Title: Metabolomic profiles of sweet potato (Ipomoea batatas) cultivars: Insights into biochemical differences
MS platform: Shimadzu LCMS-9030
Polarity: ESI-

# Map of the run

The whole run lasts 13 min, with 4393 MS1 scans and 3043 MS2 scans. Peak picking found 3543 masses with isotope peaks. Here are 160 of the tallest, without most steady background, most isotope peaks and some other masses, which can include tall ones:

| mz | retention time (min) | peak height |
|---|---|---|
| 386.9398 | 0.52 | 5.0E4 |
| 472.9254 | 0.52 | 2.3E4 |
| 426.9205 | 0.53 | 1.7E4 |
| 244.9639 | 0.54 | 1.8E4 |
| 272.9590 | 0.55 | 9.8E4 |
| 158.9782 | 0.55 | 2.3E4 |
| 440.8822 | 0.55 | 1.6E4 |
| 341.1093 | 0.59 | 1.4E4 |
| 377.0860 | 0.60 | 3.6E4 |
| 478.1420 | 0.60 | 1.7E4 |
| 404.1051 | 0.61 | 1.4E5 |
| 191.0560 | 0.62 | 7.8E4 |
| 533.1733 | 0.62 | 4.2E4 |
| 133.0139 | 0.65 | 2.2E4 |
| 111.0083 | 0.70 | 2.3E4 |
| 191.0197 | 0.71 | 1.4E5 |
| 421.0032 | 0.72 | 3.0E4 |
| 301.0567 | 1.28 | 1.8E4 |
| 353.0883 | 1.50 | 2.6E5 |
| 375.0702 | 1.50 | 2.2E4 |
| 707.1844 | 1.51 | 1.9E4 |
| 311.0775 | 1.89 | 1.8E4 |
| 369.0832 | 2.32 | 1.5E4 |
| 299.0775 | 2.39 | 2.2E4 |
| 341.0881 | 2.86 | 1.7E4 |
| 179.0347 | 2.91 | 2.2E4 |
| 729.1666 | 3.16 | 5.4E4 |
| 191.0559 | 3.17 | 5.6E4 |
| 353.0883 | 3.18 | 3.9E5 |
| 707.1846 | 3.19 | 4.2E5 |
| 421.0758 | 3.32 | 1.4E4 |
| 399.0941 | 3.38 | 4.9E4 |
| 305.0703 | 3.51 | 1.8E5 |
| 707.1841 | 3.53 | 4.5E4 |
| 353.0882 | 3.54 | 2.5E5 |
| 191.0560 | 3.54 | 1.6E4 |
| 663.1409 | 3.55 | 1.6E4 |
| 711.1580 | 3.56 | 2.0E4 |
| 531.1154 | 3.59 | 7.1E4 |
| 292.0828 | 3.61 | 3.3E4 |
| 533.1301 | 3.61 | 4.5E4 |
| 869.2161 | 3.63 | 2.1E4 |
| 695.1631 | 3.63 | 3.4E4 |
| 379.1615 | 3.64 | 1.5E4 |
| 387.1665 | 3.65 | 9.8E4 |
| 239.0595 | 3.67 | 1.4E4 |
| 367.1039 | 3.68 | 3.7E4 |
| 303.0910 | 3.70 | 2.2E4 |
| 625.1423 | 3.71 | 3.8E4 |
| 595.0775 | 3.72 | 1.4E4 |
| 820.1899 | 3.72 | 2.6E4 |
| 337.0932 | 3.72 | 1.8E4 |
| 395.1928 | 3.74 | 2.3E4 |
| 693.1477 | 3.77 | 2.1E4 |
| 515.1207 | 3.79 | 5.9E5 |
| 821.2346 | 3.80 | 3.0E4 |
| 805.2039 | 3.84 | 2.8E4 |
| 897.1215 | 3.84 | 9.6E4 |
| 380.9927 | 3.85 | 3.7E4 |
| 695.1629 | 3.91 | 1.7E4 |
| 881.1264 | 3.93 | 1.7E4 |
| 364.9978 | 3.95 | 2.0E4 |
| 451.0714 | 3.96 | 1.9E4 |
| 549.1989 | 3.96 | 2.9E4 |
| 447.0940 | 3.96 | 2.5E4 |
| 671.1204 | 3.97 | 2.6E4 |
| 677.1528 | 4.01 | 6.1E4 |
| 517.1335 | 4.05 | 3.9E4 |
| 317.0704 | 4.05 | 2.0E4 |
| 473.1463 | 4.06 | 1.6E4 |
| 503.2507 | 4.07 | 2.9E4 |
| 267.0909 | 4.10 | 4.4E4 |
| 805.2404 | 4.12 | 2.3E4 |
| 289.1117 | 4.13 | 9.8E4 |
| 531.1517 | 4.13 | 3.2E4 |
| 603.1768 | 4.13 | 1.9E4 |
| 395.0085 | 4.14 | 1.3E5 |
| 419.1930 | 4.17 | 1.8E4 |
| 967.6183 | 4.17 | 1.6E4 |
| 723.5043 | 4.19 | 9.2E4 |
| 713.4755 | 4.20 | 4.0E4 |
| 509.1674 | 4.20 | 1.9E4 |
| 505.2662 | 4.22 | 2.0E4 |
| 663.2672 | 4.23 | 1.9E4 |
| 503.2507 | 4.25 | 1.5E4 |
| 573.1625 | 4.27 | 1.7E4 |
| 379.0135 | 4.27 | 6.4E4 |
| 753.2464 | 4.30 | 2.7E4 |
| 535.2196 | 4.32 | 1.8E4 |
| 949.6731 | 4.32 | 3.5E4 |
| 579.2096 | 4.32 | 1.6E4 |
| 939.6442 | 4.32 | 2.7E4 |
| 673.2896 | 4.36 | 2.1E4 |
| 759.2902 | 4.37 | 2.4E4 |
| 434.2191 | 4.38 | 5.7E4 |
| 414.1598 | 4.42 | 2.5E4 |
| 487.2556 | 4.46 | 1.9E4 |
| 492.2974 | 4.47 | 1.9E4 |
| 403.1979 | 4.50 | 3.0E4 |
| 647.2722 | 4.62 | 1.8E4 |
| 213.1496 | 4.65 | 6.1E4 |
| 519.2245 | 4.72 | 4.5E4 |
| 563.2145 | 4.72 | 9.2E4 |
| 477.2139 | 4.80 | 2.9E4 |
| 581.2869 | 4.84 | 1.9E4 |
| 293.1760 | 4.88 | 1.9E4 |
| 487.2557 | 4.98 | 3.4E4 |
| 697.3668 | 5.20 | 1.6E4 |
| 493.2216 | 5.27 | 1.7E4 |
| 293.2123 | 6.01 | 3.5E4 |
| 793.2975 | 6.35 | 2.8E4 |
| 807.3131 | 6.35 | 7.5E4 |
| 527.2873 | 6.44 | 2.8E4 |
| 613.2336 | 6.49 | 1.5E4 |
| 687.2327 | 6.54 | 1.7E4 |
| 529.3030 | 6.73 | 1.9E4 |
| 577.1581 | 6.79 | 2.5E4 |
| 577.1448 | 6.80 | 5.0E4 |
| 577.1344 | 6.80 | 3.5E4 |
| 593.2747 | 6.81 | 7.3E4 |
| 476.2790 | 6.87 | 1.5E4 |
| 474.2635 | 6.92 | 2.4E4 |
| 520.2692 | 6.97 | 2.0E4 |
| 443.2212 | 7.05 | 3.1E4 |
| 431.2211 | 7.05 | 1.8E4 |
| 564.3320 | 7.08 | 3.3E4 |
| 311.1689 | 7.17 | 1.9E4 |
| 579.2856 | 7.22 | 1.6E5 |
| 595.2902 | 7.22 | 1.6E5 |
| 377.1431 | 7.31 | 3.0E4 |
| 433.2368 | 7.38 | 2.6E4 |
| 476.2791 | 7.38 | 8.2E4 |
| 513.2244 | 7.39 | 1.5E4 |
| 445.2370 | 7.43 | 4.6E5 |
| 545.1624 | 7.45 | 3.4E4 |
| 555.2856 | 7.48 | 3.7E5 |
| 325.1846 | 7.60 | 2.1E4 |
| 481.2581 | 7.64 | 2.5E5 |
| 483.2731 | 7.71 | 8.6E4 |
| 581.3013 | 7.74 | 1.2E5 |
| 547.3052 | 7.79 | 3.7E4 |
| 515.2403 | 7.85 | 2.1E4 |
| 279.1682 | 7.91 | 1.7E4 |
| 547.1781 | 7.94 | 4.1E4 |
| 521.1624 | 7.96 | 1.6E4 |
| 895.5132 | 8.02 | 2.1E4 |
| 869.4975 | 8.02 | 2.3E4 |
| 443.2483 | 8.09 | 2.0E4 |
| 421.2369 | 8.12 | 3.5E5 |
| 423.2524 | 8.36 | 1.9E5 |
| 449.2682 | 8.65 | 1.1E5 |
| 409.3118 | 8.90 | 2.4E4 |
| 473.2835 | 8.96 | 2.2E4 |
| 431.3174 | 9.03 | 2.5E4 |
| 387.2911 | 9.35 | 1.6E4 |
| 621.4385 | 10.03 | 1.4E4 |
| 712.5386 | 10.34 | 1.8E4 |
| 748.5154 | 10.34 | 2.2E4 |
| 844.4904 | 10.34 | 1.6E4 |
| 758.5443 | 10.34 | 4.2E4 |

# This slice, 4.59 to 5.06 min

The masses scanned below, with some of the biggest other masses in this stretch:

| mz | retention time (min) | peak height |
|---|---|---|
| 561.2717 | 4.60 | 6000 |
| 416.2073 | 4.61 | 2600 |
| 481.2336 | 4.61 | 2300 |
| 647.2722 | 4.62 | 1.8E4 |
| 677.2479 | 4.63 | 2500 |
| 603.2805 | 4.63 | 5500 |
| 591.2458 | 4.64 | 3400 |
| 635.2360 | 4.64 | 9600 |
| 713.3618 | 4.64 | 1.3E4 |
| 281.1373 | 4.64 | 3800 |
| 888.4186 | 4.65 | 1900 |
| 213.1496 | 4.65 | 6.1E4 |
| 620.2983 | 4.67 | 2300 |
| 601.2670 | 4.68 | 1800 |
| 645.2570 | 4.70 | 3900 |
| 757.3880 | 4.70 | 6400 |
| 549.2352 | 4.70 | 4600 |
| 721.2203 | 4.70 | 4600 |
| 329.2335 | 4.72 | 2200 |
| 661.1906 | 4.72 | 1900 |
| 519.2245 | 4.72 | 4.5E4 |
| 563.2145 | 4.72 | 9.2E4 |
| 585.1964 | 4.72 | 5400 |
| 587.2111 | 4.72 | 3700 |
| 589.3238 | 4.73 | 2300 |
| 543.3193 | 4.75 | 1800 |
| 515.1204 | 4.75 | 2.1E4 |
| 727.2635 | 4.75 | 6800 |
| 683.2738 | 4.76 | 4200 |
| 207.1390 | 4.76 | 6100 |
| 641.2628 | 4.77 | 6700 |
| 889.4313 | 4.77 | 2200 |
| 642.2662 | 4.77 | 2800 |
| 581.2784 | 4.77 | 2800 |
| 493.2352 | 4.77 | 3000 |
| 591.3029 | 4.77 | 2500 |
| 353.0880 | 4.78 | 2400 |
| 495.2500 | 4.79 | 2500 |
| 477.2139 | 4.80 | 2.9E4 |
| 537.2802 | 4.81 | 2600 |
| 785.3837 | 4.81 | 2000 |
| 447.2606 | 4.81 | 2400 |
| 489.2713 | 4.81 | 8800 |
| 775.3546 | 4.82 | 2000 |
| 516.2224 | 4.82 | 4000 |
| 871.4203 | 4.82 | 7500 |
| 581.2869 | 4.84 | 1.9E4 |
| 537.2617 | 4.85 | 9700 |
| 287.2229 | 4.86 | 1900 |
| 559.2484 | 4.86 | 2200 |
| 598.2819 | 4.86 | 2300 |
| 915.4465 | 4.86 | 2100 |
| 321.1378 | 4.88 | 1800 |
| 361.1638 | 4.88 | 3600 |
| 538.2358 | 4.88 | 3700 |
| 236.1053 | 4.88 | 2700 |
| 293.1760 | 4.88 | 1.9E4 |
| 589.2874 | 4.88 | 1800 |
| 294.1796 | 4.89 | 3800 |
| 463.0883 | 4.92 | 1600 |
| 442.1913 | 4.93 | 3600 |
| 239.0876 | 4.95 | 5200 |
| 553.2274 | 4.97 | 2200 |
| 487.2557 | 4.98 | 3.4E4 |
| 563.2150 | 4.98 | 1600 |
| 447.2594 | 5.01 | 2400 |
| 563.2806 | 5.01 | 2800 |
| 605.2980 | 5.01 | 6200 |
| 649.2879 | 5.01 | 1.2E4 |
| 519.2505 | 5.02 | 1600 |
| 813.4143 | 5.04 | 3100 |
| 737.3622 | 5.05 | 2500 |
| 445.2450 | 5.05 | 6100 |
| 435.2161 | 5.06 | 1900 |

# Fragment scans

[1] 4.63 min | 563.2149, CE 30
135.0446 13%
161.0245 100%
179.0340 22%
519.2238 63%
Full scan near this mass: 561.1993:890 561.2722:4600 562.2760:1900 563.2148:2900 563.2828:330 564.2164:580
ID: C28H35O12-; most likely C28H36O12 as [M-H]-. No structure assigned. Estimated probability 0.99.
Peak formulas, by exact mass:
135.0446: C8H7O2-
161.0245: C9H5O3-
179.0340: C9H7O4-
519.2238: C27H35O10- loss of CO2

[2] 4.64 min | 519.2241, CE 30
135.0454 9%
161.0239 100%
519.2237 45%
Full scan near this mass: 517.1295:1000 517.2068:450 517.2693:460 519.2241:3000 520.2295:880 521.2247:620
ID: Appears at about the same time as scan 1, whose fragments include this mass, so it may be a piece formed before the scan. Going by this scan only: Tentative composition C27H35O10-. Estimated probability 0.73.
Peak formulas, by exact mass:
135.0454: C8H7O2-
161.0239: C9H5O3-
519.2237: precursor

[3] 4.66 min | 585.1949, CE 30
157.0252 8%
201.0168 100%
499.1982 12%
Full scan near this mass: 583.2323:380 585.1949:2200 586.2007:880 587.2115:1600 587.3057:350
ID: Elutes with scan 1, and the two masses fit one molecule, C28H36O12, as [M-H]- there and [M+Na-2H]- here. So this ion is probably C28H34NaO12-.
Peak formulas, by exact mass:
201.0168: C9H6NaO4-
499.1982: C27H31O9- loss of CH3NaO3

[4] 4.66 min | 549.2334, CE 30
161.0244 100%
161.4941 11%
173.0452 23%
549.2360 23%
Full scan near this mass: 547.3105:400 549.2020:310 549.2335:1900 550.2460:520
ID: Tentative composition C28H37O11-. A better scan would help confirm this. Estimated probability 0.74.
Peak formulas, by exact mass:
161.0244: C9H5O3-
173.0452: C7H9O5-
549.2360: precursor

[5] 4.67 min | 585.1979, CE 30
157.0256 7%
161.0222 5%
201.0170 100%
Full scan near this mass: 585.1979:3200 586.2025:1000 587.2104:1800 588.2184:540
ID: Elutes with scan 1, and together they fit one molecule, C28H36O12, as [M-H]- there and [M+Na-2H]- here. That would make the ion C28H34NaO12-.
Peak formulas, by exact mass:
161.0222: C7H6NaO3-
201.0170: C9H6NaO4-

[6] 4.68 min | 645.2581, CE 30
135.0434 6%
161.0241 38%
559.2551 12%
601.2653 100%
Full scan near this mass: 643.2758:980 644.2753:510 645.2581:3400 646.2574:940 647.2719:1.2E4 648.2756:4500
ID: Tentative composition C33H41O13-. Estimated probability 0.67.
Peak formulas, by exact mass:
161.0241: C9H5O3-
559.2551: C30H39O10- loss of C3H2O3
601.2653: C32H41O11- loss of CO2

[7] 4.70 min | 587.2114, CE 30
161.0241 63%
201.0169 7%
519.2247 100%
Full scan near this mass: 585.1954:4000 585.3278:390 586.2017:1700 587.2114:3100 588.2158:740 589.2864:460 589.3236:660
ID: Tentative composition C28H36NaO12-. Another ion of the same compound would help confirm this. Estimated probability 0.71.
Peak formulas, by exact mass:
161.0241: C9H5O3-
201.0169: C9H6NaO4-
519.2247: C27H35O10- loss of CHNaO2

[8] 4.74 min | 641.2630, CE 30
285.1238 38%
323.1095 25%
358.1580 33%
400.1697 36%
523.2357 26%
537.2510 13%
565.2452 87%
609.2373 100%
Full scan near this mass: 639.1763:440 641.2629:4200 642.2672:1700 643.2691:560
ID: C35H37N4O8-; most likely C35H38N4O8 as [M-H]-. No structure assigned. Estimated probability 0.96. Likely class: Tetrapyrroles and derivatives.
Peak formulas, by exact mass:
285.1238: C16H17N2O3-
358.1580: C24H22O3-•
400.1697: C29H22NO-
523.2357: C31H31N4O4-
565.2452: C33H33N4O5- loss of C2H4O3
609.2373: C34H33N4O7- loss of CH4O

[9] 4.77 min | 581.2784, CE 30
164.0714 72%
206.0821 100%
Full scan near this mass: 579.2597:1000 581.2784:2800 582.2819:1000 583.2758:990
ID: Tentative composition C30H43O11-. The selected precursor is its M+2 isotope peak.

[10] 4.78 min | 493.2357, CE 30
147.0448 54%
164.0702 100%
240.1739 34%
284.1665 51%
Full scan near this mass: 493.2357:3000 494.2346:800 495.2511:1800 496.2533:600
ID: C28H33N2O6-; most likely C28H34N2O6 as [M-H]-. No structure assigned. Estimated probability 0.88. Likely class: Carboxylic acids and derivatives.
Peak formulas, by exact mass:
147.0448: C9H7O2-
284.1665: C18H22NO2-

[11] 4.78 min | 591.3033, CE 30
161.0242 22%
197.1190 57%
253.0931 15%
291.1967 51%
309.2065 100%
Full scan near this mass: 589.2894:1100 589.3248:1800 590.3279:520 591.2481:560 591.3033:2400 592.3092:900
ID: Tentative composition C28H47O13-. Estimated probability 0.83.
Peak formulas, by exact mass:
161.0242: C9H5O3-
197.1190: C11H17O3-
253.0931: C9H17O8-
291.1967: C18H27O3-
309.2065: C18H29O4-

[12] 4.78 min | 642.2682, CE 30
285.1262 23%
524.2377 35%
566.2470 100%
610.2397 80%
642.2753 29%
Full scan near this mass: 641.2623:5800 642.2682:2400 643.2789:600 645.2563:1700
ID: Tentative composition C35H37N4O8-. The selected precursor is its M+1 isotope peak.

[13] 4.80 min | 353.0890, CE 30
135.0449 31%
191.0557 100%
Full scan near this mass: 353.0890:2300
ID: Chlorogenic Acid, O=C(C=Cc1ccc(O)c(O)c1)OC1CC(O)(C(=O)O)CC(O)C1O or a close isomer (C16H18O9, [M-H]-). Estimated probability 0.96. Likely class: Organooxygen compounds.
Possible structures for C16H18O9 [M-H]- (probability):
Chlorogenic Acid, O=C(C=Cc1ccc(O)c(O)c1)OC1CC(O)(C(=O)O)CC(O)C1O (0.44)
other (0.56)
Peak formulas, by exact mass:
135.0449: C8H7O2-
191.0557: C7H11O6-

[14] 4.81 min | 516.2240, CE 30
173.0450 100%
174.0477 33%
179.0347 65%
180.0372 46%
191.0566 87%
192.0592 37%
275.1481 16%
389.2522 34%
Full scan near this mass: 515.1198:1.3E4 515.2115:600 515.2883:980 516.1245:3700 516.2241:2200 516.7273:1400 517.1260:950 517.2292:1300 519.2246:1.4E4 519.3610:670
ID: No annotation. The spectrum may be mixed.

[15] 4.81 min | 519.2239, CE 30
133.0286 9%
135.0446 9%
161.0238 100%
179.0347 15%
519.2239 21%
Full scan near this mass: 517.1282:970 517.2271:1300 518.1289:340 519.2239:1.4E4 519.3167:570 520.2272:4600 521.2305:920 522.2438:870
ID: Elutes with scan 1, which has this ion among its fragments, so it may be a piece formed before the scan. Going by this scan only: Tentative composition C27H35O10-. Estimated probability 0.73.
Peak formulas, by exact mass:
133.0286: C8H5O2-
135.0446: C8H7O2-
161.0238: C9H5O3-
179.0347: C9H7O4-
519.2239: precursor

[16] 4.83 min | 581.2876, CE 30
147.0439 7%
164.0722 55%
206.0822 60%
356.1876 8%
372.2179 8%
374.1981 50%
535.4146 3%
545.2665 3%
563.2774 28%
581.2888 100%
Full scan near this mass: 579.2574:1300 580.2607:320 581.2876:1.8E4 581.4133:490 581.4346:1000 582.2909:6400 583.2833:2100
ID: Formula C32H42N2O8 ([M-H]-), rings plus double bonds: 13. No structure assigned.
Peak formulas, by exact mass:
164.0722: C9H10NO2-
206.0822: C11H12NO3-
356.1876: C21H26NO4-
372.2179: C22H30NO4-
374.1981: C21H28NO5-
545.2665: C32H37N2O6- loss of 2 H2O
563.2774: C32H39N2O7- loss of H2O
581.2888: precursor

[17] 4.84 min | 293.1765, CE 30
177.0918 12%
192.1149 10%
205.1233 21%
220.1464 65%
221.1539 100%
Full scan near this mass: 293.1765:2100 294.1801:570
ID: 3-(3,5-Di-tert-butyl-1-hydroxy-4-oxocyclohexa-2,5-dien-1-yl)propanoic acid, C17H26O4, [M-H]-, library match (level 2). SMILES CC(C)(C)C1=CC(O)(CCC(=O)O)C=C(C(C)(C)C)C1=O.
Peak formulas, by exact mass:
177.0918: C11H13O2-
192.1149: C12H16O2-•
205.1233: C13H17O2- loss of C4H8O2
220.1464: C14H20O2-•
221.1539: C14H21O2- (*C1(O)C=C(C(C)(C)C)C(=O)C(C(C)(C)C)=C1)

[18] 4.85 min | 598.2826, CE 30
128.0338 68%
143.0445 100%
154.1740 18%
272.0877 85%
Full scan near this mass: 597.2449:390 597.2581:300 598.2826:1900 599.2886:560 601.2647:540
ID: Tentative composition C28H44N3O9S-. A better scan would help confirm this.

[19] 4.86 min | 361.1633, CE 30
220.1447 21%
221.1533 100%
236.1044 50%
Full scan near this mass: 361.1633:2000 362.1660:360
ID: Elutes with scan 17, and the two masses fit one molecule, C17H26O4, as [M-H]- there and [M-H+HCOONa]- here. The ion is then C18H26NaO6-.

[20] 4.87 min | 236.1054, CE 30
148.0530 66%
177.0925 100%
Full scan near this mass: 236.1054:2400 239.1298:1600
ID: Tentative composition C11H14N3O3-. A better scan would help confirm this.

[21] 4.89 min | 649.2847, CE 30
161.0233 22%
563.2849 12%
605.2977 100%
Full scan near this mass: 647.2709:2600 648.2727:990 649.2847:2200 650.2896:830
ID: Composition C33H45O13-; not identified further. Estimated probability 0.99.
Peak formulas, by exact mass:
161.0233: C9H5O3-
563.2849: C30H43O10- loss of C3H2O3
605.2977: C32H45O11- loss of CO2

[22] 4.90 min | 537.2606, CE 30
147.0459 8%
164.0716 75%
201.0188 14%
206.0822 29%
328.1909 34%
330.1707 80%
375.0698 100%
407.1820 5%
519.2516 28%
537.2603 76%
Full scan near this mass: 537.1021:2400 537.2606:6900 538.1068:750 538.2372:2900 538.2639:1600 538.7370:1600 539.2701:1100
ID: C30H37N2O7-; most likely C30H38N2O7 as [M-H]-. No structure assigned. Estimated probability 0.78.
Peak formulas, by exact mass:
147.0459: C9H7O2-
164.0716: C9H10NO2-
206.0822: C11H12NO3-
328.1909: C20H26NO3-
330.1707: C19H24NO4-
407.1820: C20H27N2O7-
519.2516: C30H35N2O6- loss of H2O
537.2603: precursor

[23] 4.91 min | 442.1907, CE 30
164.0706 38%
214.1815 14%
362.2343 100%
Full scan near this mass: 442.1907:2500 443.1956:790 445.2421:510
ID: C21H32NO7S-; most likely C21H33NO7S as [M-H]-. No structure assigned. Estimated probability 0.84. Likely class: Carboxylic acids and derivatives.
Possible structures for C21H33NO7S [M-H]- (probability):
O=C(CCCCCCCCCCCOS(=O)(=O)O)NC(Cc1ccccc1)C(=O)O (in silico) (0.21)
other (0.79)
Peak formulas, by exact mass:
164.0706: C9H10NO2-
214.1815: C12H24NO2-
362.2343: C21H32NO4- loss of SO3

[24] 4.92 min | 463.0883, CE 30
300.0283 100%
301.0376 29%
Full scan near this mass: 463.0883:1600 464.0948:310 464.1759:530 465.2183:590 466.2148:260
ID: [M-H]- of C21H20O12; probably Hyperoside, O=c1c(OC2OC(CO)C(O)C(O)C2O)c(-c2ccc(O)c(O)c2)oc2cc(O)cc(O)c12 or a near isomer. Estimated probability 0.81. Likely class: Flavonoids.
Possible structures for C21H20O12 [M-H]- (probability):
Hyperoside, O=c1c(OC2OC(CO)C(O)C(O)C2O)c(-c2ccc(O)c(O)c2)oc2cc(O)cc(O)c12 (0.28)
Isoquercitroside, O=c1c(OC2OC(C(O)CO)C(O)C2O)c(-c2ccc(O)c(O)c2)oc2cc(O)cc(O)c12 (0.09)
other (0.63)
Peak formulas, by exact mass:
300.0283: C15H8O7-•

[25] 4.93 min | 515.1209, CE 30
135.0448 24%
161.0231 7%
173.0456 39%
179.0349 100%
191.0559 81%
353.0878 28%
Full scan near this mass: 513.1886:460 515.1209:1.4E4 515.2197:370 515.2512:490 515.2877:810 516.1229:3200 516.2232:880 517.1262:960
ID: Likely 3,4-di-O-caffeoylquinic acid, O=C(C=Cc1ccc(O)c(O)c1)OC1CC(O)(C(=O)O)CC(O)C1OC(=O)C=Cc1ccc(O)c(O)c1 (C25H24O12, [M-H]-). Estimated probability 0.70. Likely class: Organooxygen compounds.
Possible structures for C25H24O12 [M-H]- (probability):
3,4-di-O-caffeoylquinic acid, O=C(C=Cc1ccc(O)c(O)c1)OC1CC(O)(C(=O)O)CC(O)C1OC(=O)C=Cc1ccc(O)c(O)c1 (0.70)
Isochlorogenic acid A, O=C(C=Cc1ccc(O)c(O)c1)OC1CC(O)(C(=O)O)CC(OC(=O)C=Cc2ccc(O)c(O)c2)C1O (0.05)
other (0.25)
Peak formulas, by exact mass:
135.0448: C8H7O2- (*C=Cc1ccc(O)c(O)c1)
173.0456: C7H9O5-
179.0349: C9H7O4- caffeate
191.0559: C7H11O6- quinate
353.0878: C16H17O9-

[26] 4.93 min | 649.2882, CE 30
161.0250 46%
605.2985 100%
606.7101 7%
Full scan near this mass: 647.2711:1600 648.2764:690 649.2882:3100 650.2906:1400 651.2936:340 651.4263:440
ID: Tentative composition C33H45O13-. Estimated probability 0.83.
Peak formulas, by exact mass:
161.0250: C9H5O3-
605.2985: C32H45O11- loss of CO2

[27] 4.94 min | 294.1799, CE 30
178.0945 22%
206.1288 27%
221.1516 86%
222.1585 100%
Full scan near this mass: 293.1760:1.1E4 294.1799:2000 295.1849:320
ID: Composition C17H25O4-; not identified further. The selected precursor is its M+1 isotope peak.

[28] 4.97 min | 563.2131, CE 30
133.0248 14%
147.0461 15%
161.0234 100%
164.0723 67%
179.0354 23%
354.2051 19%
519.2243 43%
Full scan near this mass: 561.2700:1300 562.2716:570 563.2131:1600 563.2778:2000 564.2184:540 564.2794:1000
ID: C28H35O12-; most likely C28H36O12 as [M-H]-. No structure assigned. Estimated probability 0.70. The spectrum may be mixed.
Peak formulas, by exact mass:
161.0234: C9H5O3-
179.0354: C9H7O4-
354.2051: C19H30O6-•
519.2243: C27H35O10- loss of CO2

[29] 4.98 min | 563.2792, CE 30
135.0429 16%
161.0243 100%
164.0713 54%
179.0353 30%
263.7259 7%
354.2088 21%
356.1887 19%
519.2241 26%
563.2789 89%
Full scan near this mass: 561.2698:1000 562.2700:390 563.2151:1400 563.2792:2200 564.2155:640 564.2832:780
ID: Tentative composition C30H41O10-. The selected precursor is its M+2 isotope peak. Estimated probability 0.67.

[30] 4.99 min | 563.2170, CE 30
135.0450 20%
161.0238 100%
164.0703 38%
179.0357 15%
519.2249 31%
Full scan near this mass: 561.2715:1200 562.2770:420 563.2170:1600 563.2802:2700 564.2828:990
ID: C28H35O12-; most likely C28H36O12 as [M-H]-. No structure assigned. Estimated probability 0.71. The spectrum may be mixed.
Peak formulas, by exact mass:
135.0450: C8H7O2-
161.0238: C9H5O3-
179.0357: C9H7O4-
519.2249: C27H35O10- loss of CO2

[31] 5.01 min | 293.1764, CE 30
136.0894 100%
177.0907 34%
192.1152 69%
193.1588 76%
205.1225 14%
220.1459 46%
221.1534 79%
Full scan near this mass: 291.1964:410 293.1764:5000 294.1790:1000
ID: Level 4: C17H25O4-.
Peak formulas, by exact mass:
136.0894: C9H12O-•
192.1152: C12H16O2-•
193.1588: C13H21O-
205.1225: C13H17O2- loss of C4H8O2
220.1459: C14H20O2-•
221.1534: C14H21O2- loss of C3H4O2

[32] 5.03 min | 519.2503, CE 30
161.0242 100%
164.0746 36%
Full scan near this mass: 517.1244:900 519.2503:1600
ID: Tentative composition C30H35N2O6-. Another ion of the same compound would help confirm this. Estimated probability 0.54.
Peak formulas, by exact mass:
161.0242: C9H5O3-

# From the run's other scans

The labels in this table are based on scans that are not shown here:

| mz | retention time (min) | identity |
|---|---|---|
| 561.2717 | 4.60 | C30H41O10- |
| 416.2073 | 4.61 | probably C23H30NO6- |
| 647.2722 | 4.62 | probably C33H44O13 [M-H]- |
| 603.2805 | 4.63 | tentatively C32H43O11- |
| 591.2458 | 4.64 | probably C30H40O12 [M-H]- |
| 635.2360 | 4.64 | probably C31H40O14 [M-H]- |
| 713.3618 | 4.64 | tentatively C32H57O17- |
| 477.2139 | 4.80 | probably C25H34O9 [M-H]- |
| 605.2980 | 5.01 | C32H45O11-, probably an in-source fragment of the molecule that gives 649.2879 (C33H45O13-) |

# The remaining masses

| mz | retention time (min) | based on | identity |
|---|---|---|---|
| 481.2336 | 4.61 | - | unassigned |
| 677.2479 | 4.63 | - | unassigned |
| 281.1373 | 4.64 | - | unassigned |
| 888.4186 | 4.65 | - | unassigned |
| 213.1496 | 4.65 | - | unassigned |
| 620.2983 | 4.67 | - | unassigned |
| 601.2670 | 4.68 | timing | probably an in-source fragment of the molecule that gives 645.2570 (tentatively C33H41O13-) |
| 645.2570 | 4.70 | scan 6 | tentatively C33H41O13- |
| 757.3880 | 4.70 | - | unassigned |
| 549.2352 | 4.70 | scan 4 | tentatively C28H37O11- |
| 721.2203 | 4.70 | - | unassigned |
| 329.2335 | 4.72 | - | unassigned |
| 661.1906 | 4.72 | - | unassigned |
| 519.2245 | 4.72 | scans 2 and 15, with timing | C27H35O10-, probably an in-source fragment of the molecule that gives 563.2145 (C28H36O12) |
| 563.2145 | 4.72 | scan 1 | probably C28H36O12 [M-H]- |
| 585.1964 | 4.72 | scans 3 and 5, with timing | probably [M+Na-2H]- of the molecule that gives 563.2145 (C28H36O12) |
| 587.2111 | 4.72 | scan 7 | tentatively C28H36NaO12- |
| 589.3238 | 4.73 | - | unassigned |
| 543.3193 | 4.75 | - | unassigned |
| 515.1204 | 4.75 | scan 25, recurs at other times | likely 3,4-di-O-caffeoylquinic acid, C25H24O12 [M-H]- (perhaps background, or a peak's tail) |
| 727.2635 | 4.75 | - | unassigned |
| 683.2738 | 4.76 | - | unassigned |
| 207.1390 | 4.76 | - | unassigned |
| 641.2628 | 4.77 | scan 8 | probably C35H38N4O8 [M-H]- |
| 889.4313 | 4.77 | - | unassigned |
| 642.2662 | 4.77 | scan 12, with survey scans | probably an isotope peak of 641.2628 |
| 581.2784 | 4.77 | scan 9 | perhaps an isotope peak of C30H43O11- |
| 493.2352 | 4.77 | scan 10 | probably C28H34N2O6 [M-H]- |
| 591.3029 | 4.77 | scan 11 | tentatively C28H47O13- |
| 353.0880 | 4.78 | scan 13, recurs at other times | Chlorogenic Acid or an isomer, C16H18O9 [M-H]- (perhaps background, or a peak's tail) |
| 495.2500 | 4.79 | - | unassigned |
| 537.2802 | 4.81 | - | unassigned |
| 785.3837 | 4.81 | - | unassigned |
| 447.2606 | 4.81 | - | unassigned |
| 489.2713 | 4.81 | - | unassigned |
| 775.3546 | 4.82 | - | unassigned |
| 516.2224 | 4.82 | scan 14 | unassigned |
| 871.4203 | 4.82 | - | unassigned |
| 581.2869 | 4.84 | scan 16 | probably C32H42N2O8 [M-H]- |
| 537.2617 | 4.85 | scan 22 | probably C30H38N2O7 [M-H]- |
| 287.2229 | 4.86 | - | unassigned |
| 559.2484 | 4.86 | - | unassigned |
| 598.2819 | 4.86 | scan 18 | tentatively C28H44N3O9S- |
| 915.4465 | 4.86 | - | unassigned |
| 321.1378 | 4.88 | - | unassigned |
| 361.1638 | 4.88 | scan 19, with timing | probably [M-H+HCOONa]- of the molecule that gives 293.1760 (C17H26O4), usually a lab contaminant |
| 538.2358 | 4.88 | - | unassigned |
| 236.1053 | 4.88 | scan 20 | tentatively C11H14N3O3- |
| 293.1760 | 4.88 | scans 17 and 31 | putatively 3-(3,5-Di-tert-butyl-1-hydroxy-4-oxocyclohexa-2,5-dien-1-yl)propanoic acid, C17H26O4 [M-H]-, usually a lab contaminant |
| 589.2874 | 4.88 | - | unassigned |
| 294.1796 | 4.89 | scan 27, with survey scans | probably an isotope peak of 293.1760 |
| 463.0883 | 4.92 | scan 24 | likely Hyperoside or an isomer, C21H20O12 [M-H]- |
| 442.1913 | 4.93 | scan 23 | probably C21H33NO7S [M-H]- |
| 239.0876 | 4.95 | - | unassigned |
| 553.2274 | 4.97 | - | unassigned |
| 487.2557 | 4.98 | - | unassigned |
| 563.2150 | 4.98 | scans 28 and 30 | probably C28H36O12 [M-H]- (the spectrum may be mixed) |
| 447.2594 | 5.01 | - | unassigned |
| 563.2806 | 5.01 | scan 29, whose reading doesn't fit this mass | unassigned |
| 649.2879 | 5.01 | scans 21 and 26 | C33H45O13- |
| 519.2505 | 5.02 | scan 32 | tentatively C30H35N2O6- |
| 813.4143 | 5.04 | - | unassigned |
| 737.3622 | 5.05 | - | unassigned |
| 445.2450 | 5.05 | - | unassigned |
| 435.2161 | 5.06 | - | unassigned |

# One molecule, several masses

- At 4.72 min, 3 masses probably come from one molecule, C28H36O12: 563.2145 [M-H]-, 585.1964 [M+Na-2H]- and 519.2245 fragment.
- At 4.88 min, 2 masses probably come from one molecule, putatively 3-(3,5-Di-tert-butyl-1-hydroxy-4-oxocyclohexa-2,5-dien-1-yl)propanoic acid (C17H26O4), usually a lab contaminant: 293.1760 [M-H]- and 361.1638 [M-H+HCOONa]-.